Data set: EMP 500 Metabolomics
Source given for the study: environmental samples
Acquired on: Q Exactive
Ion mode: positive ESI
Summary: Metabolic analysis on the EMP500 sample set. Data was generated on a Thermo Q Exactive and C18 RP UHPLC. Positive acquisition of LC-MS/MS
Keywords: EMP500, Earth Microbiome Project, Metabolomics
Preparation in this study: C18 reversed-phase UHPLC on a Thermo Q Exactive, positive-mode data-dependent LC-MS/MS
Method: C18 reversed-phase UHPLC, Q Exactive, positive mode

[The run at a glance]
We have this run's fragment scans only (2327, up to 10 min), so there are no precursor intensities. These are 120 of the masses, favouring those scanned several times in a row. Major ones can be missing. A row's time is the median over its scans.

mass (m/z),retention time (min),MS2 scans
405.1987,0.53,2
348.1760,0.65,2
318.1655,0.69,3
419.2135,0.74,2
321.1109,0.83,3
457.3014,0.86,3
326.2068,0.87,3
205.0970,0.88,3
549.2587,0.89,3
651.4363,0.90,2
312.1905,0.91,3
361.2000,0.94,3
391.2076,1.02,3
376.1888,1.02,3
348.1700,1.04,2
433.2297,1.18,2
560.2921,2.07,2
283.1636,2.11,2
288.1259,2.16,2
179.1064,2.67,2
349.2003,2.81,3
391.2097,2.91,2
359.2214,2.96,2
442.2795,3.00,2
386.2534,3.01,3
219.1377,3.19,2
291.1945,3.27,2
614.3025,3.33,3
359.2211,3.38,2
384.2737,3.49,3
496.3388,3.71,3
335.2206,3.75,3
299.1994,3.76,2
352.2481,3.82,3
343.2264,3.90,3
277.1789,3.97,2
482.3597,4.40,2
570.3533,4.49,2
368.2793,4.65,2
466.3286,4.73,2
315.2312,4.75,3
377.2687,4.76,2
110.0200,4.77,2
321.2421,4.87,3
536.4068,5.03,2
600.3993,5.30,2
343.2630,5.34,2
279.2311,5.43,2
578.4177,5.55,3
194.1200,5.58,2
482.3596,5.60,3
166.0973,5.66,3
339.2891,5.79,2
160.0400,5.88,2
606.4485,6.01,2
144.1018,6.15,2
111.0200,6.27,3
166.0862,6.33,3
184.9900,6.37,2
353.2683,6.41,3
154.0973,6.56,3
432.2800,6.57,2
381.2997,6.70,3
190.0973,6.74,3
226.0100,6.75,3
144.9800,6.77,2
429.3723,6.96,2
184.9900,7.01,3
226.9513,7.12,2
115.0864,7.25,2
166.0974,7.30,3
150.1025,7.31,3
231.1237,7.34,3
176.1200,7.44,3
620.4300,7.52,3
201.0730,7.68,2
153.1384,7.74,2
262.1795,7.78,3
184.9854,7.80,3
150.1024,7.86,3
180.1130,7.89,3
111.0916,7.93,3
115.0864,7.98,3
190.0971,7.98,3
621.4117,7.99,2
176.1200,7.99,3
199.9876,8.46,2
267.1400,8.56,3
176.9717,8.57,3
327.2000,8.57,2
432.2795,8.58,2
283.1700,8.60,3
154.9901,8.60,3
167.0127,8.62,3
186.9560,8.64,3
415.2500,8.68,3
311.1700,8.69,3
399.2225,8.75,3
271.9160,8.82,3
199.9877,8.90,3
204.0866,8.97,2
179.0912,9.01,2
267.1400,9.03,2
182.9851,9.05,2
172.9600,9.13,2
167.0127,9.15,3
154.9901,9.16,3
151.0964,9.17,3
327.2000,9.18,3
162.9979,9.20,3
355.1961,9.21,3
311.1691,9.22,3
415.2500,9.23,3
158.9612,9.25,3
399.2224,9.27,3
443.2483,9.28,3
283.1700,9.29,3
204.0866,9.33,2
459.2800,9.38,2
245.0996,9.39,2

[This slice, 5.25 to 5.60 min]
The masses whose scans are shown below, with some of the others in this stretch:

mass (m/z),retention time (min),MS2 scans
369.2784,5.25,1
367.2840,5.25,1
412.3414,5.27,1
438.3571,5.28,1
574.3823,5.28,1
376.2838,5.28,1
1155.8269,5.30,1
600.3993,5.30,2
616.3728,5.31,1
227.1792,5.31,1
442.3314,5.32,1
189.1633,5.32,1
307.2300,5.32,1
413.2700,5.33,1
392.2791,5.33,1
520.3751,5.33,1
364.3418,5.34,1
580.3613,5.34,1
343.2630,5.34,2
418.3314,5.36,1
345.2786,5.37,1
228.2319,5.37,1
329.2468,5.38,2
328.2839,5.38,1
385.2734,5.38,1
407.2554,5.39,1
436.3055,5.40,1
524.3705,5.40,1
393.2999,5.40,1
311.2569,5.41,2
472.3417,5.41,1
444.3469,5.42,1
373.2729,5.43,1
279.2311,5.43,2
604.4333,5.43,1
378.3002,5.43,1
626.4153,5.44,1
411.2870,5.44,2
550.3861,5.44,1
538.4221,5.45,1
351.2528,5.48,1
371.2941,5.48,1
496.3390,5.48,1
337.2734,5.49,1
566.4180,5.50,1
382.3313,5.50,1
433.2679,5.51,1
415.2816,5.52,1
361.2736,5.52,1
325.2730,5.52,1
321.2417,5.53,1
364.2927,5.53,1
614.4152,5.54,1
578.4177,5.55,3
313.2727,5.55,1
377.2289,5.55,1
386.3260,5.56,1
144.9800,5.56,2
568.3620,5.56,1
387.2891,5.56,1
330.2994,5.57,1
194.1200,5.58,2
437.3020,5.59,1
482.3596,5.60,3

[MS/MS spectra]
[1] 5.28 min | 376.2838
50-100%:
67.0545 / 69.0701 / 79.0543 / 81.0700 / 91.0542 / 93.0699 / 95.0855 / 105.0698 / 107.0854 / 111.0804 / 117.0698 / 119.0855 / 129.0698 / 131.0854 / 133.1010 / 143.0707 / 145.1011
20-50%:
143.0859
Ion formula C23H38NO3+; adduct and structure open. Estimated probability 0.99.
Peaks: 145.1011 C11H13+; 143.0859 C11H11+; 143.0707 C7H11O3+; 133.1010 C10H13+; 131.0854 C10H11+; 129.0698 C10H9+; 119.0855 C9H11+; 117.0698 C9H9+; 111.0804 C7H11O+; 107.0854 C8H11+; 105.0698 C8H9+; 95.0855 C7H11+; 93.0699 C7H9+; 91.0542 C7H7+; 81.0700 C6H9+; 79.0543 C6H7+; 69.0701 C5H9+; 67.0545 C5H7+

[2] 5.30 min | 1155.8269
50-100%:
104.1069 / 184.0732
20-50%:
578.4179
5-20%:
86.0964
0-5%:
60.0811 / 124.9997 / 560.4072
Probably PC O-22:1, C30H60NO7P, as [2M+H]+. This ion alone may not settle the call. Estimated probability 0.83.
Peaks: 184.0732 C5H15NO4P+; 124.9997 C2H6O4P+; 104.1069 C5H14NO+; 86.0964 C5H12N+; 60.0811 C3H10N+

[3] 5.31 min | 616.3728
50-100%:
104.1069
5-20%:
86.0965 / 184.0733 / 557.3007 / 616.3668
Appears at about the same time as scan 2, and together they fit one molecule, C30H60NO7P, as [2M+H]+ there and [M+K]+ here. Without that clue: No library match. Tentative formulas, best first: C35H55NO6P+ 0.08. Losses from the precursor: C3H9N to 557.3007. By mass alone: 104.1069 C5H14NO+, 86.0965 C5H12N+.

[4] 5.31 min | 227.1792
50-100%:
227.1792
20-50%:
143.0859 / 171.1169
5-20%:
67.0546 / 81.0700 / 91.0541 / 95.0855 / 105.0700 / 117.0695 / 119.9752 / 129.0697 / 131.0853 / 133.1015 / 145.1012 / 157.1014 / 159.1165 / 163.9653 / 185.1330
Ion formula C17H23+; adduct and structure open. Estimated probability 1.00.
Peaks: 227.1792 precursor; 185.1330 C14H17+; 171.1169 C13H15+; 159.1165 C12H15+; 157.1014 C12H13+; 145.1012 C11H13+; 143.0859 C11H11+; 133.1015 C10H13+; 131.0853 C10H11+; 129.0697 C10H9+; 117.0695 C9H9+; 105.0700 C8H9+; 95.0855 C7H11+; 91.0541 C7H7+; 81.0700 C6H9+; 67.0546 C5H7+

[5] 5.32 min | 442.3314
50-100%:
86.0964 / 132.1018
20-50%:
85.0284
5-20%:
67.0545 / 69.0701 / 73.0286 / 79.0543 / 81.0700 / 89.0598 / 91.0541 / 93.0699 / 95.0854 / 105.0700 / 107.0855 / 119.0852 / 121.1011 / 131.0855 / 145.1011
Likely formula C28H43NO3 ([M+H]+, ion C28H44NO3+). Estimated probability 0.93. Likely class: Carboxylic acids and derivatives.
Peaks: 145.1011 C11H13+; 132.1018 C6H14NO2+; 131.0855 C10H11+; 121.1011 C9H13+; 119.0852 C9H11+; 107.0855 C8H11+; 105.0700 C8H9+; 95.0854 C7H11+; 93.0699 C7H9+; 91.0541 C7H7+; 86.0964 C5H12N+; 85.0284 C4H5O2+; 81.0700 C6H9+; 79.0543 C6H7+; 73.0286 C3H5O2+; 69.0701 C5H9+; 67.0545 C5H7+

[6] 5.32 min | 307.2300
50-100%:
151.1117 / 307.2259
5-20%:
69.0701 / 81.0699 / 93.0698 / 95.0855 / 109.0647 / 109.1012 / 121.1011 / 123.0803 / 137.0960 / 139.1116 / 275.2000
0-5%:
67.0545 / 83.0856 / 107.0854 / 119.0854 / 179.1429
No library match. Tentative formulas, best first: C16H35O3S+ 0.45. By mass alone: 107.0854 C8H11+, 95.0855 C7H11+, 93.0698 C7H9+, 83.0856 C6H11+, 81.0699 C6H9+, 69.0701 C5H9+.

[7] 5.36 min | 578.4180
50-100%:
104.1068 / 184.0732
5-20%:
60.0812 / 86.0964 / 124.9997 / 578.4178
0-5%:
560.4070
Lipid: LPC 22:1 (C30H60NO7P, [M+H]+).
Peaks: 578.4178 precursor; 560.4070 C30H59NO6P+; 184.0732 C5H15NO4P+; 124.9997 C2H6O4P+; 104.1068 C5H14NO+; 86.0964 C5H12N+; 60.0812 C3H10N+

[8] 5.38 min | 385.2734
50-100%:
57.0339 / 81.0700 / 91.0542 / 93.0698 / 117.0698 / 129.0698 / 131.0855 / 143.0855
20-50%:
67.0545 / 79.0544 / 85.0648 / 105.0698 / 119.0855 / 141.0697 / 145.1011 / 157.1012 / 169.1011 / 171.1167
Ion formula C25H37O3+; adduct and structure open. Estimated probability 0.98.
Peaks: 171.1167 C13H15+; 169.1011 C13H13+; 157.1012 C12H13+; 145.1011 C11H13+; 143.0855 C11H11+; 141.0697 C11H9+; 131.0855 C10H11+; 129.0698 C10H9+; 119.0855 C9H11+; 117.0698 C9H9+; 105.0698 C8H9+; 93.0698 C7H9+; 91.0542 C7H7+; 85.0648 C5H9O+; 81.0700 C6H9+; 79.0544 C6H7+; 67.0545 C5H7+; 57.0339 C3H5O+

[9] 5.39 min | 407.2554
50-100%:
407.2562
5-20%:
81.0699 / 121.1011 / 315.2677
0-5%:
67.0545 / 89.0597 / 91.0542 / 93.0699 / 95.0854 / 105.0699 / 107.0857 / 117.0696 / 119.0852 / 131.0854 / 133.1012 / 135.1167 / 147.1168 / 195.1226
Ion formula C25H36NaO3+; adduct and structure open. This ion alone may not settle the call. Estimated probability 0.96.
Peaks: 407.2562 precursor; 315.2677 C22H35O+; 147.1168 C11H15+; 135.1167 C10H15+; 133.1012 C10H13+; 131.0854 C10H11+; 121.1011 C9H13+; 119.0852 C9H11+; 117.0696 C9H9+; 107.0857 C8H11+; 105.0699 C8H9+; 95.0854 C7H11+; 93.0699 C7H9+; 91.0542 C7H7+; 81.0699 C6H9+; 67.0545 C5H7+

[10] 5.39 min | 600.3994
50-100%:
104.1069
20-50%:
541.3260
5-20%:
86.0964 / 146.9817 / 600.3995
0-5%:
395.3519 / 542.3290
Appears at about the same time as scan 2, and together they fit one molecule, C30H60NO7P, as [2M+H]+ there and [M+Na]+ here. Lipid LPC 22:1 (C30H60NO7P, [M+Na]+); chains and positions are not fixed. Estimated probability 0.94.
Peaks: 600.3995 precursor; 541.3260 C27H51NaO7P+; 395.3519 C25H47O3+; 146.9817 C2H5NaO4P+; 104.1069 C5H14NO+; 86.0964 C5H12N+

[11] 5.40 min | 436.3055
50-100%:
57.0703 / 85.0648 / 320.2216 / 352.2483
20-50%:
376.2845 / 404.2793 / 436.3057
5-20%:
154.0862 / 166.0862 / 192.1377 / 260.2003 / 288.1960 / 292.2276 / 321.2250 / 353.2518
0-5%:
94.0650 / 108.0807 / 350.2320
Ion formula C25H42NO5+; adduct and structure open. Estimated probability 0.97.
Peaks: 436.3057 precursor; 404.2793 C24H38NO4+; 376.2845 C23H38NO3+; 352.2483 C20H34NO4+; 320.2216 C19H30NO3+; 292.2276 C18H30NO2+; 288.1960 C18H26NO2+; 260.2003 C17H26NO+; 192.1377 C12H18NO+; 166.0862 C9H12NO2+; 154.0862 C8H12NO2+; 108.0807 C7H10N+; 85.0648 C5H9O+; 57.0703 C4H9+

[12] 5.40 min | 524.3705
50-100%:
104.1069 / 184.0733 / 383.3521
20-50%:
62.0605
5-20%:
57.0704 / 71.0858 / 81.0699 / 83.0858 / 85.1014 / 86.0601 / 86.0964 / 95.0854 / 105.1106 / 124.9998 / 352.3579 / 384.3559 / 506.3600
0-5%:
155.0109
Ion formula C26H55NO7P+; adduct and structure open. Estimated probability 1.00. Likely class: Glycerophospholipids.
Peaks: 506.3600 C26H53NO6P+; 383.3521 C24H47O3+; 352.3579 C23H46NO+; 184.0733 C5H15NO4P+; 155.0109 C3H8O5P+; 124.9998 C2H6O4P+; 104.1069 C5H14NO+; 95.0854 C7H11+; 86.0964 C5H12N+; 86.0601 C4H8NO+; 85.1014 C6H13+; 83.0858 C6H11+; 81.0699 C6H9+; 71.0858 C5H11+; 62.0605 C2H8NO+; 57.0704 C4H9+

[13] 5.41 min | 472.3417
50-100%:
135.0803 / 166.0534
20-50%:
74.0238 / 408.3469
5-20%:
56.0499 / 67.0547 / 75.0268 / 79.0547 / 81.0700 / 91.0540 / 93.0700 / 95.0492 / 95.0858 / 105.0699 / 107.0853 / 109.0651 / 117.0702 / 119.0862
Ion formula probably C29H46NO4+. Estimated probability 0.85.
Peaks: 135.0803 C9H11O+; 119.0862 C9H11+; 117.0702 C9H9+; 109.0651 C7H9O+; 107.0853 C8H11+; 105.0699 C8H9+; 95.0858 C7H11+; 95.0492 C6H7O+; 93.0700 C7H9+; 91.0540 C7H7+; 81.0700 C6H9+; 79.0547 C6H7+; 74.0238 C2H4NO2+; 67.0547 C5H7+; 56.0499 C3H6N+

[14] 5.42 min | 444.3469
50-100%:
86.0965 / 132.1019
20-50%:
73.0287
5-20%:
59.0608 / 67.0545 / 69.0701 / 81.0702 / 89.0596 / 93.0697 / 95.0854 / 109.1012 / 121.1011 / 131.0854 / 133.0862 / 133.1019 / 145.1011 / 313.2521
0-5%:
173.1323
Likely formula C28H45NO3 ([M+H]+, ion C28H46NO3+). Estimated probability 0.93. Likely class: Carboxylic acids and derivatives.
Peaks: 313.2521 C22H33O+; 173.1323 C13H17+; 145.1011 C11H13+; 133.1019 C10H13+; 132.1019 C6H14NO2+; 131.0854 C10H11+; 121.1011 C9H13+; 109.1012 C8H13+; 95.0854 C7H11+; 93.0697 C7H9+; 86.0965 C5H12N+; 81.0702 C6H9+; 73.0287 C3H5O2+; 69.0701 C5H9+; 67.0545 C5H7+

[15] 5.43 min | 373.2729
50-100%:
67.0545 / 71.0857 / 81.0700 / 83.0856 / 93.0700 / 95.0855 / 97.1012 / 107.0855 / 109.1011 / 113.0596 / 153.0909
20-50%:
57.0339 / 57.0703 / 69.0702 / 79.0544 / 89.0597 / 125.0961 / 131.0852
Ion formula C24H37O3+; adduct and structure open. Estimated probability 0.98.
Peaks: 153.0909 C9H13O2+; 131.0852 C10H11+; 125.0961 C8H13O+; 113.0596 C6H9O2+; 109.1011 C8H13+; 107.0855 C8H11+; 97.1012 C7H13+; 95.0855 C7H11+; 93.0700 C7H9+; 83.0856 C6H11+; 81.0700 C6H9+; 79.0544 C6H7+; 71.0857 C5H11+; 69.0702 C5H9+; 67.0545 C5H7+; 57.0703 C4H9+; 57.0339 C3H5O+

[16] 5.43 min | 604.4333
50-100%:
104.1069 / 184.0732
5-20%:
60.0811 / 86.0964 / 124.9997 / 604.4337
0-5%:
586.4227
Lipid: LPC 24:2 (C32H62NO7P, [M+H]+).
Peaks: 604.4337 precursor; 184.0732 C5H15NO4P+; 124.9997 C2H6O4P+; 104.1069 C5H14NO+; 86.0964 C5H12N+; 60.0811 C3H10N+

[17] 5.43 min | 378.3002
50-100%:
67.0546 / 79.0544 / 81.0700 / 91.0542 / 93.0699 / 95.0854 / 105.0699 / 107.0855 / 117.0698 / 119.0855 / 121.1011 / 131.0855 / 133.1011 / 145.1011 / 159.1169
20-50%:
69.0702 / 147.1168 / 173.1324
Ion formula C23H40NO3+; adduct and structure open. Estimated probability 0.99.
Peaks: 173.1324 C13H17+; 159.1169 C12H15+; 147.1168 C11H15+; 145.1011 C11H13+; 133.1011 C10H13+; 131.0855 C10H11+; 121.1011 C9H13+; 119.0855 C9H11+; 117.0698 C9H9+; 107.0855 C8H11+; 105.0699 C8H9+; 95.0854 C7H11+; 93.0699 C7H9+; 91.0542 C7H7+; 81.0700 C6H9+; 79.0544 C6H7+; 69.0702 C5H9+; 67.0546 C5H7+

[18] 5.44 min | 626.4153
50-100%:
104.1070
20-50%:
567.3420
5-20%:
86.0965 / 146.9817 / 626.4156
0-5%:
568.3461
Elutes with scan 16, and together they fit one molecule, C32H62NO7P, as [M+H]+ there and [M+Na]+ here. Tentatively the lipid LPC 24:2 (C32H62NO7P, [M+Na]+). Estimated probability 0.53.
Peaks: 626.4156 precursor; 567.3420 C29H53NaO7P+; 146.9817 C2H5NaO4P+; 104.1070 C5H14NO+; 86.0965 C5H12N+

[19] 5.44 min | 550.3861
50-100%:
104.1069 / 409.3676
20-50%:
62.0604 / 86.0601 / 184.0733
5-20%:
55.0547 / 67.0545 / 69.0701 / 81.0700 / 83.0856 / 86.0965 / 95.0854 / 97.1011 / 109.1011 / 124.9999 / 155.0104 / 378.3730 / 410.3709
Ion formula C28H57NO7P+; adduct and structure open. Estimated probability 0.98. Likely class: Glycerophospholipids.
Peaks: 409.3676 C26H49O3+; 378.3730 C25H48NO+; 184.0733 C5H15NO4P+; 155.0104 C3H8O5P+; 124.9999 C2H6O4P+; 109.1011 C8H13+; 104.1069 C5H14NO+; 97.1011 C7H13+; 95.0854 C7H11+; 86.0965 C5H12N+; 86.0601 C4H8NO+; 83.0856 C6H11+; 81.0700 C6H9+; 69.0701 C5H9+; 67.0545 C5H7+; 62.0604 C2H8NO+; 55.0547 C4H7+

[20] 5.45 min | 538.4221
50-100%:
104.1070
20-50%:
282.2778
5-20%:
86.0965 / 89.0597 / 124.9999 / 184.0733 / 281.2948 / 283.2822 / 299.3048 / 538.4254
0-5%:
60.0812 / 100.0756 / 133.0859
Likely formula C28H60NO6P ([M+H]+, ion C28H61NO6P+). Estimated probability 0.94. Likely class: Glycerophospholipids.
Peaks: 538.4254 precursor; 282.2778 C18H36NO+; 184.0733 C5H15NO4P+; 124.9999 C2H6O4P+; 104.1070 C5H14NO+; 86.0965 C5H12N+; 60.0812 C3H10N+

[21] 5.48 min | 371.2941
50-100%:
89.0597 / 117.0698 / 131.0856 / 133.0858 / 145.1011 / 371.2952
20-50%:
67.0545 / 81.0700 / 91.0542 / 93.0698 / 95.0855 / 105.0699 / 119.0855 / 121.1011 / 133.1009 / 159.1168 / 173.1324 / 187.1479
Ion formula C25H39O2+; adduct and structure open. Estimated probability 0.99.
Peaks: 371.2952 precursor; 187.1479 C14H19+; 173.1324 C13H17+; 159.1168 C12H15+; 145.1011 C11H13+; 133.1009 C10H13+; 131.0856 C10H11+; 121.1011 C9H13+; 119.0855 C9H11+; 117.0698 C9H9+; 105.0699 C8H9+; 95.0855 C7H11+; 93.0698 C7H9+; 91.0542 C7H7+; 81.0700 C6H9+; 67.0545 C5H7+

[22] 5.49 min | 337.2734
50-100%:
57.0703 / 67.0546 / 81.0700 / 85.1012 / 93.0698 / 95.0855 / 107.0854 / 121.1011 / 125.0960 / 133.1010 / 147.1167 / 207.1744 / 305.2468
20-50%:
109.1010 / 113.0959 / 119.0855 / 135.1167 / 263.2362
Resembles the [M+H]+ spectrum of FA 18:3;O (m/z 295.2268); the precursor differs by +C3H6. That gives C21H36O3 ([M+H]+). Treat the relationship as a lead only.
Peaks: 207.1744 C14H23O+; 147.1167 C11H15+; 135.1167 C10H15+; 133.1010 C10H13+; 125.0960 C8H13O+; 121.1011 C9H13+; 119.0855 C9H11+; 113.0959 C7H13O+; 109.1010 C8H13+; 107.0854 C8H11+; 95.0855 C7H11+; 93.0698 C7H9+; 85.1012 C6H13+; 81.0700 C6H9+; 67.0546 C5H7+; 57.0703 C4H9+

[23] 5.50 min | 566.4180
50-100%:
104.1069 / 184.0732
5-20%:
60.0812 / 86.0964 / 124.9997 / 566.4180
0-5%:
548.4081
lysophosphatidylcholine; LPC 21:0; C29H60NO7P; [M+H]+. Branching and the place of the chain on the backbone are not determined.
Peaks: 566.4180 precursor; 548.4081 C29H59NO6P+; 184.0732 C5H15NO4P+; 124.9997 C2H6O4P+; 104.1069 C5H14NO+; 86.0964 C5H12N+; 60.0812 C3H10N+

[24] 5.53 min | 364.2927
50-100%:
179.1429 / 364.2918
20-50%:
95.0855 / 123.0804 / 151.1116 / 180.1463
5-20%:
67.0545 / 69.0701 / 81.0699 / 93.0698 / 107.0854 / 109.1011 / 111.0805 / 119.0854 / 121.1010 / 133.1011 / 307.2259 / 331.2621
Ion formula probably C23H39O3+. The selected precursor is its M+1 isotope peak. Estimated probability 0.90.

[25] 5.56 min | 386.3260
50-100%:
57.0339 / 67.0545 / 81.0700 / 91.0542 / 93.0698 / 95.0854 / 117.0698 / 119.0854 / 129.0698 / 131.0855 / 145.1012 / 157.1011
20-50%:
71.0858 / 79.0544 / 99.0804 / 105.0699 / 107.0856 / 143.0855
Ion formula probably C22H44NO4+. Estimated probability 0.76.
Peaks: 157.1011 C12H13+; 145.1012 C11H13+; 143.0855 C11H11+; 131.0855 C10H11+; 129.0698 C10H9+; 119.0854 C9H11+; 117.0698 C9H9+; 107.0856 C8H11+; 105.0699 C8H9+; 99.0804 C6H11O+; 95.0854 C7H11+; 93.0698 C7H9+; 91.0542 C7H7+; 81.0700 C6H9+; 79.0544 C6H7+; 71.0858 C5H11+; 67.0545 C5H7+; 57.0339 C3H5O+

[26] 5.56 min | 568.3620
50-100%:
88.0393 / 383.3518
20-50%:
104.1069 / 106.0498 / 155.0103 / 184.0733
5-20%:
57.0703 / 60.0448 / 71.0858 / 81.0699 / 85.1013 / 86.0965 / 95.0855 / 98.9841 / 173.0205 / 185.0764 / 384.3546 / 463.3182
Tentatively the lipid LPS 21:0 (C27H54NO9P, [M+H]+). Estimated probability 0.68.
Peaks: 463.3182 C24H48O6P+; 383.3518 C24H47O3+; 184.0733 C5H15NO4P+; 173.0205 C3H10O6P+; 155.0103 C3H8O5P+; 106.0498 C3H8NO3+; 104.1069 C5H14NO+; 98.9841 H4O4P+; 95.0855 C7H11+; 88.0393 C3H6NO2+; 86.0965 C5H12N+; 85.1013 C6H13+; 81.0699 C6H9+; 71.0858 C5H11+; 60.0448 C2H6NO+; 57.0703 C4H9+

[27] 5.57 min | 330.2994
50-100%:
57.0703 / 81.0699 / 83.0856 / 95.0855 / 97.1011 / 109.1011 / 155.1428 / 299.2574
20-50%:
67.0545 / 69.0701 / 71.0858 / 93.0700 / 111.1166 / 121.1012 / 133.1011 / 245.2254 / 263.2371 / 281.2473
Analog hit: MG 18:2 | [M+NH4]+ | delta -42.0106 | -C2H2O. Formula C19H36O3, [M+NH4]+. The scaffold is a hypothesis.
Peaks: 263.2371 C18H31O+; 245.2254 C18H29+; 155.1428 C10H19O+; 133.1011 C10H13+; 121.1012 C9H13+; 111.1166 C8H15+; 109.1011 C8H13+; 97.1011 C7H13+; 95.0855 C7H11+; 93.0700 C7H9+; 83.0856 C6H11+; 81.0699 C6H9+; 71.0858 C5H11+; 69.0701 C5H9+; 57.0703 C4H9+

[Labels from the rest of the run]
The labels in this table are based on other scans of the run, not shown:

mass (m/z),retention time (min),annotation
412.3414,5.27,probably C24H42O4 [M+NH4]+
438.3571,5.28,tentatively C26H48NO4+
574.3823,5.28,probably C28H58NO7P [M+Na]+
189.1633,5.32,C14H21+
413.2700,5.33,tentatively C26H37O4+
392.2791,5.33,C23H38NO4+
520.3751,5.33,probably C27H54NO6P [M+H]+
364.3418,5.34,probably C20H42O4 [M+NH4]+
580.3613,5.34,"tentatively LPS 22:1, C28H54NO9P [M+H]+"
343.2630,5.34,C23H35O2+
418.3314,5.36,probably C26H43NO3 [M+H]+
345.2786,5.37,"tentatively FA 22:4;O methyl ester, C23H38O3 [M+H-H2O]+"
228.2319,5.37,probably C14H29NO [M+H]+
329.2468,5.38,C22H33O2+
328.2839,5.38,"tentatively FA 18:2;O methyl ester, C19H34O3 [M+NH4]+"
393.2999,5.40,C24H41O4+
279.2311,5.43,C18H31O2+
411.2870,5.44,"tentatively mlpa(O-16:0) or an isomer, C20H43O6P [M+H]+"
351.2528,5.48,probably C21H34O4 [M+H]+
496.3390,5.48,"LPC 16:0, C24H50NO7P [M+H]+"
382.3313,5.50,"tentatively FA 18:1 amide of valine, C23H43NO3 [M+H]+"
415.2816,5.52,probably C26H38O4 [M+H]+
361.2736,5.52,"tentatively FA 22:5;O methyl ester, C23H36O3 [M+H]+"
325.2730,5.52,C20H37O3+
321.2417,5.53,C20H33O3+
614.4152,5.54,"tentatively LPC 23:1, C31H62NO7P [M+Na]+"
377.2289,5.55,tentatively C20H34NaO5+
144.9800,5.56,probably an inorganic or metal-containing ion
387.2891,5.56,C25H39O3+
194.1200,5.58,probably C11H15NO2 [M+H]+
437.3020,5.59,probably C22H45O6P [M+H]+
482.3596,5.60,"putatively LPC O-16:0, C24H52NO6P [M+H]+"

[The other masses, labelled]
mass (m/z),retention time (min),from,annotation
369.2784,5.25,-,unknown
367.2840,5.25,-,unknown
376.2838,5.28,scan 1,C23H38NO3+
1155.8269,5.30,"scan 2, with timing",probably [2M+H]+ of the molecule that gives 600.3993 (LPC 22:1)
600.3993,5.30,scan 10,"LPC 22:1, C30H60NO7P [M+Na]+"
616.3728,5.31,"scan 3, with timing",probably [M+K]+ of the molecule that gives 600.3993 (LPC 22:1)
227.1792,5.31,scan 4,C17H23+
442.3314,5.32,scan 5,probably C28H43NO3 [M+H]+
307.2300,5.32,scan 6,unknown
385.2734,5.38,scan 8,C25H37O3+
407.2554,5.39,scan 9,probably C25H36NaO3+
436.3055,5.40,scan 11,C25H42NO5+
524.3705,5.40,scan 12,C26H55NO7P+
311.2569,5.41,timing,probably [M+H]+ of the molecule that gives 328.2839 (tentatively FA 18:2;O methyl ester)
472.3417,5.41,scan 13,tentatively C29H46NO4+
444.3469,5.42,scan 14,probably C28H45NO3 [M+H]+
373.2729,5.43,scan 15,C24H37O3+
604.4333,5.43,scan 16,"LPC 24:2, C32H62NO7P [M+H]+"
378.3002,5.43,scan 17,C23H40NO3+
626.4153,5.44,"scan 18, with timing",probably [M+Na]+ of the molecule that gives 604.4333 (LPC 24:2)
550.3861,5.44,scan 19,C28H57NO7P+
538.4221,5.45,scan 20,probably C28H60NO6P [M+H]+
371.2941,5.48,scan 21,C25H39O2+
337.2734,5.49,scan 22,probably C21H36O3 [M+H]+
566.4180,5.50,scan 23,"LPC 21:0, C29H60NO7P [M+H]+"
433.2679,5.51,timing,probably [M+Na]+ of the molecule that gives 411.2870 (tentatively mlpa(O-16:0) or an isomer)
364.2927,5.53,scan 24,perhaps an isotope peak of C23H39O3+
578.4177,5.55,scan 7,"LPC 22:1, C30H60NO7P [M+H]+"
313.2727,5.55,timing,probably [M+H]+ of the molecule that gives 330.2994 (C19H36O3)
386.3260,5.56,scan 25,tentatively C22H44NO4+
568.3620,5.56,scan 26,"tentatively LPS 21:0, C27H54NO9P [M+H]+"
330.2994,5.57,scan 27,probably C19H36O3 [M+NH4]+

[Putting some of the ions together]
- At 5.30 min, 3 masses probably come from one molecule, LPC 22:1 (C30H60NO7P): 600.3993 [M+Na]+, 616.3728 [M+K]+ and 1155.8269 [2M+H]+.
- At 5.38 min, 2 masses probably come from one molecule, tentatively FA 18:2;O methyl ester (C19H34O3): 328.2839 [M+NH4]+ and 311.2569 [M+H]+.
- At 5.43 min, 2 masses probably come from one molecule, LPC 24:2 (C32H62NO7P): 604.4333 [M+H]+ and 626.4153 [M+Na]+.
- At 5.44 min, 2 masses probably come from one molecule, tentatively mlpa(O-16:0) or an isomer (C20H43O6P): 411.2870 [M+H]+ and 433.2679 [M+Na]+.
- At 5.57 min, 2 masses probably come from one molecule, C19H36O3: 330.2994 [M+NH4]+ and 313.2727 [M+H]+.